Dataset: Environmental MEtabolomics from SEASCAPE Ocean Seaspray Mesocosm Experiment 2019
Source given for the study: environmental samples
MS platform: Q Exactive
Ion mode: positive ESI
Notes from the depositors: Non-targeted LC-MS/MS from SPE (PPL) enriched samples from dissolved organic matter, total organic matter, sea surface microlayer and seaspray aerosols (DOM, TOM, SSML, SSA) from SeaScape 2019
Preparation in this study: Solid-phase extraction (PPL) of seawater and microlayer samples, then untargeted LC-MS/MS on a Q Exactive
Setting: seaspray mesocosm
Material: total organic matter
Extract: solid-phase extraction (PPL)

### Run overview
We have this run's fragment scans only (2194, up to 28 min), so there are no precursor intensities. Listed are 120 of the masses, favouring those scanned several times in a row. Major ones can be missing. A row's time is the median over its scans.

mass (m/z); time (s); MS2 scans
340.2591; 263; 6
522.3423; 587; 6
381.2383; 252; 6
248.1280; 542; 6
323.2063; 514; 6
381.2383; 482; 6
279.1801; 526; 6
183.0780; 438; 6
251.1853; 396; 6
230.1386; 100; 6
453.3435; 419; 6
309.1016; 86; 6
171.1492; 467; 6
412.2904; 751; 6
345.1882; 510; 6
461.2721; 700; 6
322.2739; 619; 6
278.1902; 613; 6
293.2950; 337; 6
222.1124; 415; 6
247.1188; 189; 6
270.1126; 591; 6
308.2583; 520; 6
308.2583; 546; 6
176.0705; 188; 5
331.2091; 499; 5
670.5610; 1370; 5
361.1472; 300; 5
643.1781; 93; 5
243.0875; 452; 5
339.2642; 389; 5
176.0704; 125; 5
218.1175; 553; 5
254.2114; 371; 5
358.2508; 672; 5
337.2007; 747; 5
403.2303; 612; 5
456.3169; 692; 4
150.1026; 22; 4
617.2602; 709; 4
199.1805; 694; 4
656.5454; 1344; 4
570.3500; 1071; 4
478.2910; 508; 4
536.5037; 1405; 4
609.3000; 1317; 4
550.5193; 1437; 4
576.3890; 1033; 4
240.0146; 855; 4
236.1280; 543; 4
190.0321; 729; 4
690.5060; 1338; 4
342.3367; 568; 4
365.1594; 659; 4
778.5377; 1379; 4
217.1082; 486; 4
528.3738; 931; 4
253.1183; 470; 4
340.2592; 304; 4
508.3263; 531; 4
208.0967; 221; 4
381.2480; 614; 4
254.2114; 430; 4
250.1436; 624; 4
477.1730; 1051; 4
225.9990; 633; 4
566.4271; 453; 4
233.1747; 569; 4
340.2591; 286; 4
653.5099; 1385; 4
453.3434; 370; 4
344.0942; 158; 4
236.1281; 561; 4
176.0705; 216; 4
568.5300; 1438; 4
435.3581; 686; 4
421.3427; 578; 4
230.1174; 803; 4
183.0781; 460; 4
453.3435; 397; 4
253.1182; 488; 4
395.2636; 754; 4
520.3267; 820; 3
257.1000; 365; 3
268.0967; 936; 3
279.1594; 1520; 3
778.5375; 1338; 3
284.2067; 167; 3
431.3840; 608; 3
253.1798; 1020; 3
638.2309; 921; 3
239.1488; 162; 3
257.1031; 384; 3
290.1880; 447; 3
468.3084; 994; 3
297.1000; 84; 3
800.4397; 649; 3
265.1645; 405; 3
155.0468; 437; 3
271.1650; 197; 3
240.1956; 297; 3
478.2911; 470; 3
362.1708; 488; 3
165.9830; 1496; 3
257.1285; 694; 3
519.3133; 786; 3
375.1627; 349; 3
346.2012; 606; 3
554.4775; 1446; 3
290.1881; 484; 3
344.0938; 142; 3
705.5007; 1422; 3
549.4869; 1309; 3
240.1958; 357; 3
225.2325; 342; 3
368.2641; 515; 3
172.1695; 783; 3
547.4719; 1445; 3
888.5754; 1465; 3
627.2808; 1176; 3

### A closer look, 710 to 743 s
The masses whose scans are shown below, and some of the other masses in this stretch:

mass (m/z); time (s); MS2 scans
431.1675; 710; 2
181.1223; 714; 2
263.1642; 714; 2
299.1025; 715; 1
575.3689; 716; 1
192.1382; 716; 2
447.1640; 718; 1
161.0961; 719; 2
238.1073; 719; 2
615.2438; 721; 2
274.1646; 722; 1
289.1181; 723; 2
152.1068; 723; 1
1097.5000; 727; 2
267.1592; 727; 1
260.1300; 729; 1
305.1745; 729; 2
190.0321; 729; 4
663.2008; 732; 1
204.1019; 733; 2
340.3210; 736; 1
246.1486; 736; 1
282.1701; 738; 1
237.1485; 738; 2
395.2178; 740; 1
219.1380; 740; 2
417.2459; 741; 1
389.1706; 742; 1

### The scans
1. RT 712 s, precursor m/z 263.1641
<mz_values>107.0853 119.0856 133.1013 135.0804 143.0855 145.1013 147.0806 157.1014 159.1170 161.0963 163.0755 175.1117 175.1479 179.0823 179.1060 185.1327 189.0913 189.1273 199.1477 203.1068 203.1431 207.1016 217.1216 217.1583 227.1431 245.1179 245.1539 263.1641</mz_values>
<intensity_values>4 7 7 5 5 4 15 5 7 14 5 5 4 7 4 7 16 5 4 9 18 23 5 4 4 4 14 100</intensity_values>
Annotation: Composition C16H23O3+; not identified further. Confidence 1.00.
Assigned peaks: 107.0853 C8H11+; 119.0856 C9H11+; 133.1013 C10H13+; 135.0804 C9H11O+; 143.0855 C11H11+; 145.1013 C11H13+; 147.0806 C10H11O+; 157.1014 C12H13+; 159.1170 C12H15+; 161.0963 C11H13O+; 163.0755 C10H11O2+; 175.1117 C12H15O+ (C4H8O2 lost); 175.1479 C13H19+ (C3H4O3 lost); 179.1060 C11H15O2+ (C5H8O lost); 185.1327 C14H17+ (C2H6O3 lost); 189.0913 C12H13O2+ (C4H10O lost); 189.1273 C13H17O+ (C3H6O2 lost); 199.1477 C15H19+ (CH2O2 + H2O lost); 203.1068 C13H15O2+ (C3H8O lost); 203.1431 C14H19O+ (C2H4O2 lost); 207.1016 C12H15O3+ (C4H8 lost); 217.1216 C14H17O2+ (C2H6O lost); 217.1583 C15H21O+ (CH2O2 lost); 227.1431 C16H19O+ (2 H2O lost); 245.1539 C16H21O2+ (H2O lost); 263.1641 precursor

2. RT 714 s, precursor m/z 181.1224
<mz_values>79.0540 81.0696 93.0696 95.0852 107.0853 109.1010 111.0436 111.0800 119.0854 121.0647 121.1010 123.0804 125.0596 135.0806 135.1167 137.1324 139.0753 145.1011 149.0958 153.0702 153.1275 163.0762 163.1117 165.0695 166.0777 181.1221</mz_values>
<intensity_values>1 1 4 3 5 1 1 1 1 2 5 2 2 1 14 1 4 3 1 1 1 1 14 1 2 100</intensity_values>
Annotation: Putatively Dihydroactinidiolide (C11H16O2, [M+H]+): CC1(C)CCCC2(C)OC(=O)C=C12. Class: Benzofurans.
Assigned peaks: 79.0540 C6H7+; 81.0696 C6H9+; 93.0696 C7H9+ (C4H8O2 lost); 95.0852 C7H11+ (C4H6O2 lost); 107.0853 C8H11+ (C3H6O2 lost); 109.1010 C8H13+ (C3H4O2 lost); 111.0436 C6H7O2+ (C5H10 lost); 119.0854 C9H11+ (C2H6O2 lost); 121.0647 C8H9O+ (C3H8O lost); 121.1010 C9H13+ (C2H4O2 lost); 123.0804 C8H11O+ (C3H6O lost); 125.0596 C7H9O2+ (C4H8 lost); 135.1167 C10H15+ (CH2O2 lost); 137.1324 C10H17+ (CO2 lost); 139.0753 C8H11O2+ (C3H6 lost); 145.1011 C11H13+ (2 H2O lost); 153.1275 C10H17O+ (CO lost); 163.1117 C11H15O+ (H2O lost); 181.1221 precursor

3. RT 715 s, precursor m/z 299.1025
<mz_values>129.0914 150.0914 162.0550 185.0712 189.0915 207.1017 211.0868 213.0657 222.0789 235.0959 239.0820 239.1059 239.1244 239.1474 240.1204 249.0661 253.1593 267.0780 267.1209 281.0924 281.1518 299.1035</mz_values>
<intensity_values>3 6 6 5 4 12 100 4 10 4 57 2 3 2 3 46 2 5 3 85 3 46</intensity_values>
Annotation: Ion C16H15N2O4+, likely [M+H]+ of C16H14N2O4; structure open. Confidence 0.97. Class: Harmala alkaloids.
Candidates for C16H14N2O4 [M+H]+, with the chance of each: 15% COC(=O)C(O)CC(=O)c1nccc2c1[nH]c1ccccc12 (in silico); 85% none of these
Assigned peaks: 162.0550 C9H8NO2+; 185.0712 C11H9N2O+; 211.0868 C13H11N2O+ (C3H4O3 lost); 239.0820 C14H11N2O2+ (C2H4O2 lost); 249.0661 C15H9N2O2+; 281.0924 C16H13N2O3+ (H2O lost); 299.1035 precursor

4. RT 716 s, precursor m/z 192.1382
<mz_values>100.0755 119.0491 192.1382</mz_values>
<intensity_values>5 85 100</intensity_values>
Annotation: Composition C12H18NO+; not identified further. Confidence 1.00. Class: Benzene and substituted derivatives.
Assigned peaks: 100.0755 C5H10NO+ (C7H8 lost); 119.0491 C8H7O+ (C4H11N lost); 192.1382 precursor

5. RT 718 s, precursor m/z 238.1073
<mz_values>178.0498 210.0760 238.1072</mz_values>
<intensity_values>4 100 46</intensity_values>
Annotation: Composition C12H16NO4+; not identified further. Confidence 1.00.
Candidates for C12H15NO4 [M+H]+, with the chance of each: 21% 5-O-ethyl 3-O-methyl 2,6-dimethylpyridine-3,5-dicarboxylate, CCOC(=O)c1cc(C(=O)OC)c(C)nc1C; 79% none of these
Assigned peaks: 210.0760 C10H12NO4+ (C2H4 lost); 238.1072 precursor

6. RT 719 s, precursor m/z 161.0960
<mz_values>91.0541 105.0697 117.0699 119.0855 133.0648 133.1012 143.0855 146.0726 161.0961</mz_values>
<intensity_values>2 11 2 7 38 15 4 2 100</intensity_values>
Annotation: Composition C11H13O+; not identified further. Confidence 1.00.
Assigned peaks: 91.0541 C7H7+ (C4H6O lost); 105.0697 C8H9+ (C3H4O lost); 117.0699 C9H9+ (C2H4O lost); 119.0855 C9H11+ (C2H2O lost); 133.0648 C9H9O+ (C2H4 lost); 133.1012 C10H13+ (CO lost); 143.0855 C11H11+ (H2O lost); 161.0961 precursor

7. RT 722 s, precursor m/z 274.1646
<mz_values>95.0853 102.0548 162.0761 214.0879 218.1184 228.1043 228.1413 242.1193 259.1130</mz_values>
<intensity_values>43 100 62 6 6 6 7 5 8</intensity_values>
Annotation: Ion C13H24NO5+, likely [M+H]+ of C13H23NO5; structure open. Confidence 0.95. Class: Carboxylic acids and derivatives.
Assigned peaks: 95.0853 C7H11+; 102.0548 C4H8NO2+; 162.0761 C6H12NO4+

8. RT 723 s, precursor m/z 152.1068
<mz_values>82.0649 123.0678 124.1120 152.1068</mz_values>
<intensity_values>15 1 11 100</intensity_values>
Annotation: Ion C9H14NO+, likely [M+H]+ of C9H13NO; structure open. Confidence 0.91.
Assigned peaks: 82.0649 C5H8N+ (C4H6O lost); 124.1120 C8H14N+ (CO lost); 152.1068 precursor

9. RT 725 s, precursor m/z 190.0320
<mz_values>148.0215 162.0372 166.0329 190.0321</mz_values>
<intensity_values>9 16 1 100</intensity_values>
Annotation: Composition C10H8NOS+; not identified further. Confidence 0.99.
Candidates for C10H9NO2S [M+H-H2O]+, with the chance of each: 37% 3-(1,3-benzothiazol-2-yl)propanoic acid, O=C(O)CCc1nc2ccccc2s1; 63% none of these
Assigned peaks: 148.0215 C8H6NS+ (C2H2O lost); 162.0372 C9H8NS+ (CO lost); 190.0321 precursor

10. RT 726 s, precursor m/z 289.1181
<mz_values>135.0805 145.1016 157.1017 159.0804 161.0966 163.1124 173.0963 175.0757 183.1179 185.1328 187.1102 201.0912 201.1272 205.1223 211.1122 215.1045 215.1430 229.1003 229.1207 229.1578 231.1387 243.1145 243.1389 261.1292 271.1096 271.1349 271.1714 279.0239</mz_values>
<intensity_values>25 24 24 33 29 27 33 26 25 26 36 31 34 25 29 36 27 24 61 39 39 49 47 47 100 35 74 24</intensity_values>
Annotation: Best ion formula, uncertain: C15H17N2O4+. A better scan would help confirm this.

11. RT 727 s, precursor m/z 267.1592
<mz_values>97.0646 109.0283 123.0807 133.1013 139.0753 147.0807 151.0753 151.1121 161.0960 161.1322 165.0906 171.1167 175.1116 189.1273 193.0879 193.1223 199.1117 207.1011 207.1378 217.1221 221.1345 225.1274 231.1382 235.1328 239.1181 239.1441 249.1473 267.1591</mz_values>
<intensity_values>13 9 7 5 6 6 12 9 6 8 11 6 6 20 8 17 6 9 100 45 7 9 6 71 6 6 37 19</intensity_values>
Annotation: Ion C15H23O4+, likely [M+H]+ of C15H22O4; structure open. Confidence 0.80.
Assigned peaks: 97.0646 C6H9O+; 109.0283 C6H5O2+; 123.0807 C8H11O+; 133.1013 C10H13+; 139.0753 C8H11O2+; 147.0807 C10H11O+; 151.0753 C9H11O2+; 151.1121 C10H15O+; 161.0960 C11H13O+; 161.1322 C12H17+; 165.0906 C10H13O2+; 171.1167 C13H15+; 175.1116 C12H15O+ (C3H8O3 lost); 189.1273 C13H17O+ (C2H6O3 lost); 193.1223 C12H17O2+ (C3H6O2 lost); 199.1117 C14H15O+; 207.1011 C12H15O3+ (C3H8O lost); 207.1378 C13H19O2+ (C2H4O2 lost); 217.1221 C14H17O2+; 231.1382 C15H19O2+ (2 H2O lost); 235.1328 C14H19O3+ (CH4O lost); 267.1591 precursor

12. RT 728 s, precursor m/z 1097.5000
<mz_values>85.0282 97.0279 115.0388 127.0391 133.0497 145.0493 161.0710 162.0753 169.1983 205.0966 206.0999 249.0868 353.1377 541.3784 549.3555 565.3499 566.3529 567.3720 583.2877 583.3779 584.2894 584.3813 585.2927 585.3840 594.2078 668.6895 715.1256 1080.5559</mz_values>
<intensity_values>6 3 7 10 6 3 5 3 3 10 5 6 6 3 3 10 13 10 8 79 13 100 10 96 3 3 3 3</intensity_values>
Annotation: Fragments with one fitting formula: 133.0497 C5H9O4+, 127.0391 C6H7O3+, 115.0388 C5H7O3+, 85.0282 C4H5O2+. Formula: undetermined. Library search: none.

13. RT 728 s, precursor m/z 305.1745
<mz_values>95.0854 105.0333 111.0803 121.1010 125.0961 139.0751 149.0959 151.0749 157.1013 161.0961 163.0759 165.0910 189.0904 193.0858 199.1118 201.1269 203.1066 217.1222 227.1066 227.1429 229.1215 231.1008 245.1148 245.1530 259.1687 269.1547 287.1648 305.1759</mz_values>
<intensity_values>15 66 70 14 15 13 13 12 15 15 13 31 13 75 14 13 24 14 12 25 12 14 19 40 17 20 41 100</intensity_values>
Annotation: Composition C18H25O4+; not identified further. Confidence 0.99.
Assigned peaks: 95.0854 C7H11+; 105.0333 C7H5O+; 111.0803 C7H11O+; 121.1010 C9H13+; 125.0961 C8H13O+; 139.0751 C8H11O2+; 149.0959 C10H13O+; 151.0749 C9H11O2+; 157.1013 C12H13+; 161.0961 C11H13O+; 163.0759 C10H11O2+; 165.0910 C10H13O2+; 189.0904 C12H13O2+; 193.0858 C11H13O3+; 199.1118 C14H15O+; 201.1269 C14H17O+; 203.1066 C13H15O2+; 217.1222 C14H17O2+ (C4H8O2 lost); 227.1066 C15H15O2+; 227.1429 C16H19O+ (C2H6O3 lost); 229.1215 C15H17O2+ (C3H8O2 lost); 231.1008 C14H15O3+ (C4H10O lost); 245.1530 C16H21O2+ (C2H4O2 lost); 259.1687 C17H23O2+ (CH2O2 lost); 287.1648 C18H23O3+ (H2O lost); 305.1759 precursor

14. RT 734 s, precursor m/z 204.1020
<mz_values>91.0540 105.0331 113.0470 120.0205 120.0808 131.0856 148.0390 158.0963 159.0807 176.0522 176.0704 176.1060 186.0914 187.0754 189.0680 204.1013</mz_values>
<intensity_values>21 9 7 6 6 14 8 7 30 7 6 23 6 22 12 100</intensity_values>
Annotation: Ion C12H14NO2+, likely [M+H]+ of C12H13NO2; structure open. Confidence 0.84.
Assigned peaks: 91.0540 C7H7+; 105.0331 C7H5O+ (C5H9NO lost); 120.0205 C7H4O2+•; 120.0808 C8H10N+ (C4H4O2 lost); 131.0856 C10H11+ (C2H3NO2 lost); 148.0390 C8H6NO2+ (C4H8 lost); 158.0963 C11H12N+ (CH2O2 lost); 159.0807 C11H11O+ (CH3NO lost); 176.0704 C10H10NO2+ (C2H4 lost); 176.1060 C11H14NO+ (CO lost); 186.0914 C12H12NO+ (H2O lost); 187.0754 C12H11O2+ (NH3 lost); 204.1013 precursor

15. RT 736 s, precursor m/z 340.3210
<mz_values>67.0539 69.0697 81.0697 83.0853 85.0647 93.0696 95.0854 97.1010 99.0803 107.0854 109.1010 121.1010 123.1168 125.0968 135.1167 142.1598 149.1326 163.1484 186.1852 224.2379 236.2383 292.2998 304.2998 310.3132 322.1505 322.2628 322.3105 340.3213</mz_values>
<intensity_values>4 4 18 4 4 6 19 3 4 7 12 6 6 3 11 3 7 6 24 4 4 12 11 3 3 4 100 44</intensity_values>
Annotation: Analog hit: FA 22:1 | [M+H]+ | delta +0.9952 | +N -CH. Ion C21H42NO2+, neutral C21H41NO2. The formula is firmer than the structure.
Assigned peaks: 67.0539 C5H7+; 69.0697 C5H9+; 81.0697 C6H9+; 83.0853 C6H11+; 85.0647 C5H9O+; 93.0696 C7H9+; 95.0854 C7H11+; 97.1010 C7H13+; 99.0803 C6H11O+; 107.0854 C8H11+; 109.1010 C8H13+; 121.1010 C9H13+; 123.1168 C9H15+; 135.1167 C10H15+; 149.1326 C11H17+; 163.1484 C12H19+; 304.2998 C21H38N+ (2 H2O lost); 322.3105 C21H40NO+ (H2O lost); 340.3213 precursor

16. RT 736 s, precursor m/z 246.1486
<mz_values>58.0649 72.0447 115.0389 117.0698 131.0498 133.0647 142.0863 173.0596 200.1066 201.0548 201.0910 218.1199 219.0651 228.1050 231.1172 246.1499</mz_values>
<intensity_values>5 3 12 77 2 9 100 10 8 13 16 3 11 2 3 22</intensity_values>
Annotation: Composition C15H20NO2+; not identified further. Confidence 0.99.
Assigned peaks: 58.0649 C3H8N+; 117.0698 C9H9+; 133.0647 C9H9O+; 142.0863 C7H12NO2+; 173.0596 C11H9O2+ (C4H11N lost); 200.1066 C13H14NO+ (C2H6O lost); 201.0910 C13H13O2+ (C2H7N lost); 246.1499 precursor

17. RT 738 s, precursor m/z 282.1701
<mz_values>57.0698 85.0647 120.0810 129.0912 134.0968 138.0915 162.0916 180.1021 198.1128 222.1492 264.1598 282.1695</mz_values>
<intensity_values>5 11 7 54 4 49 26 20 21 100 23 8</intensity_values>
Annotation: Ion C15H24NO4+, likely [M+H]+ of C15H23NO4; structure open. Confidence 0.99.
Assigned peaks: 57.0698 C4H9+; 85.0647 C5H9O+; 120.0810 C8H10N+; 129.0912 C7H13O2+; 138.0915 C8H12NO+; 162.0916 C10H12NO+; 180.1021 C10H14NO2+; 198.1128 C10H16NO3+ (C5H8O lost); 222.1492 C13H20NO2+ (C2H4O2 lost); 264.1598 C15H22NO3+ (H2O lost); 282.1695 precursor

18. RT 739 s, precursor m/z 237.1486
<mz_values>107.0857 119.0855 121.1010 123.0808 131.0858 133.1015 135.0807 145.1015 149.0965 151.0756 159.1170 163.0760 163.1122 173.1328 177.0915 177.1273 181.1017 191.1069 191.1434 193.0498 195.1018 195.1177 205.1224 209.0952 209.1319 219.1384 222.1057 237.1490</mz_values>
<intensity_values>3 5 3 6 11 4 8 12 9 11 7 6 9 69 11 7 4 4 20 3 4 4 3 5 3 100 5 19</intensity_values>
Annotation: Ion C14H21O3+, likely [M+H]+ of C14H20O3; structure open. Confidence 0.95.
Assigned peaks: 119.0855 C9H11+; 123.0808 C8H11O+; 131.0858 C10H11+; 133.1015 C10H13+; 135.0807 C9H11O+; 145.1015 C11H13+ (C3H8O3 lost); 149.0965 C10H13O+ (C4H8O2 lost); 151.0756 C9H11O2+ (C5H10O lost); 159.1170 C12H15+ (C2H6O3 lost); 163.0760 C10H11O2+ (C4H10O lost); 163.1122 C11H15O+ (C3H6O2 lost); 173.1328 C13H17+ (CH2O2 + H2O lost); 177.0915 C11H13O2+ (C3H8O lost); 177.1273 C12H17O+ (C2H4O2 lost); 191.1434 C13H19O+ (CH2O2 lost); 219.1384 C14H19O2+ (H2O lost); 237.1490 precursor

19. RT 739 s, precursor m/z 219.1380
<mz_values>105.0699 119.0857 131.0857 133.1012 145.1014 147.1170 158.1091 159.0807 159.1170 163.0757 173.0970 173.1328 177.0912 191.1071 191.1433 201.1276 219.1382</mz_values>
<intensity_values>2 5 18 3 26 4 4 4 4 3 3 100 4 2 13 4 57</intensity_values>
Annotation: Comes out with scan 18, and together they fit one molecule, C14H20O3, as [M+H]+ there and [M+H-H2O]+ here. So this ion is probably C14H19O2+.
Assigned peaks: 119.0857 C9H11+; 131.0857 C10H11+ (C4H8O2 lost); 145.1014 C11H13+ (C3H6O2 lost); 159.0807 C11H11O+ (C3H8O lost); 159.1170 C12H15+ (C2H4O2 lost); 173.1328 C13H17+ (CH2O2 lost); 191.1433 C13H19O+ (CO lost); 219.1382 precursor

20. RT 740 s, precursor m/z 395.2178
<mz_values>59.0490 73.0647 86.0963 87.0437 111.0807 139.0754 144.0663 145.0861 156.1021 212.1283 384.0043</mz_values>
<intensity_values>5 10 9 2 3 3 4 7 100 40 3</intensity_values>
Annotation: Best ion formula, uncertain: C20H31N2O6+. Confidence 0.66.
Assigned peaks: 59.0490 C3H7O+; 73.0647 C4H9O+; 86.0963 C5H12N+; 144.0663 C6H10NO3+; 145.0861 C7H13O3+; 156.1021 C8H14NO2+; 212.1283 C11H18NO3+

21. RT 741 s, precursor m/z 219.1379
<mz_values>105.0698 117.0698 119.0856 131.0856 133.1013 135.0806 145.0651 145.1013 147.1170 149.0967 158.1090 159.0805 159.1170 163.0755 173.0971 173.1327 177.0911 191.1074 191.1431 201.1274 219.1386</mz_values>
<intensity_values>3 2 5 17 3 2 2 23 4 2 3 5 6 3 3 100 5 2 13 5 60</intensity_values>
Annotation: Appears at about the same time as scan 18, and together they fit one molecule, C14H20O3, as [M+H]+ there and [M+H-H2O]+ here. So this ion is probably C14H19O2+.
Assigned peaks: 119.0856 C9H11+; 131.0856 C10H11+ (C4H8O2 lost); 145.1013 C11H13+ (C3H6O2 lost); 147.1170 C11H15+ (C3H4O2 lost); 159.0805 C11H11O+ (C3H8O lost); 159.1170 C12H15+ (C2H4O2 lost); 173.1327 C13H17+ (CH2O2 lost); 177.0911 C11H13O2+ (C3H6 lost); 191.1431 C13H19O+ (CO lost); 201.1274 C14H17O+ (H2O lost); 219.1386 precursor

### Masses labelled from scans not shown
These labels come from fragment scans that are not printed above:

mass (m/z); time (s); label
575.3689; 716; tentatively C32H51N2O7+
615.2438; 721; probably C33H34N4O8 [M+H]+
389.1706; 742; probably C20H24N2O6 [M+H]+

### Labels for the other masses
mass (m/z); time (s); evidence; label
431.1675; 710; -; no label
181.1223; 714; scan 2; putatively Dihydroactinidiolide, C11H16O2 [M+H]+
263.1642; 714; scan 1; C16H23O3+
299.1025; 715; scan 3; probably C16H14N2O4 [M+H]+
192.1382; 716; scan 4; C12H18NO+
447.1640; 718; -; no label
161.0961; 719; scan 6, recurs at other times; C11H13O+ (perhaps background, or a peak's tail)
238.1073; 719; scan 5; C12H16NO4+
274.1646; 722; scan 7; probably C13H23NO5 [M+H]+
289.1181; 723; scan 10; tentatively C15H17N2O4+
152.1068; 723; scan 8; probably C9H13NO [M+H]+
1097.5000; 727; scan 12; no label
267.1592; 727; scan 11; probably C15H22O4 [M+H]+
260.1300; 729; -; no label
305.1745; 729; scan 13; C18H25O4+
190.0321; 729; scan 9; C10H8NOS+
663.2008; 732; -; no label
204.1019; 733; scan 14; probably C12H13NO2 [M+H]+
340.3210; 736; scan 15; probably C21H41NO2 [M+H]+
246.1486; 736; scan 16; C15H20NO2+
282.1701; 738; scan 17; probably C15H23NO4 [M+H]+
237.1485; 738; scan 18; probably C14H20O3 [M+H]+
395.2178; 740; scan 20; tentatively C20H31N2O6+
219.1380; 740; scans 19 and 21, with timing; probably [M+H-H2O]+ of the molecule that gives 237.1485 (C14H20O3)
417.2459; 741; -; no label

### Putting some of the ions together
- At 738 s, 2 masses probably come from one molecule, C14H20O3: 237.1485 [M+H]+ and 219.1380 [M+H-H2O]+.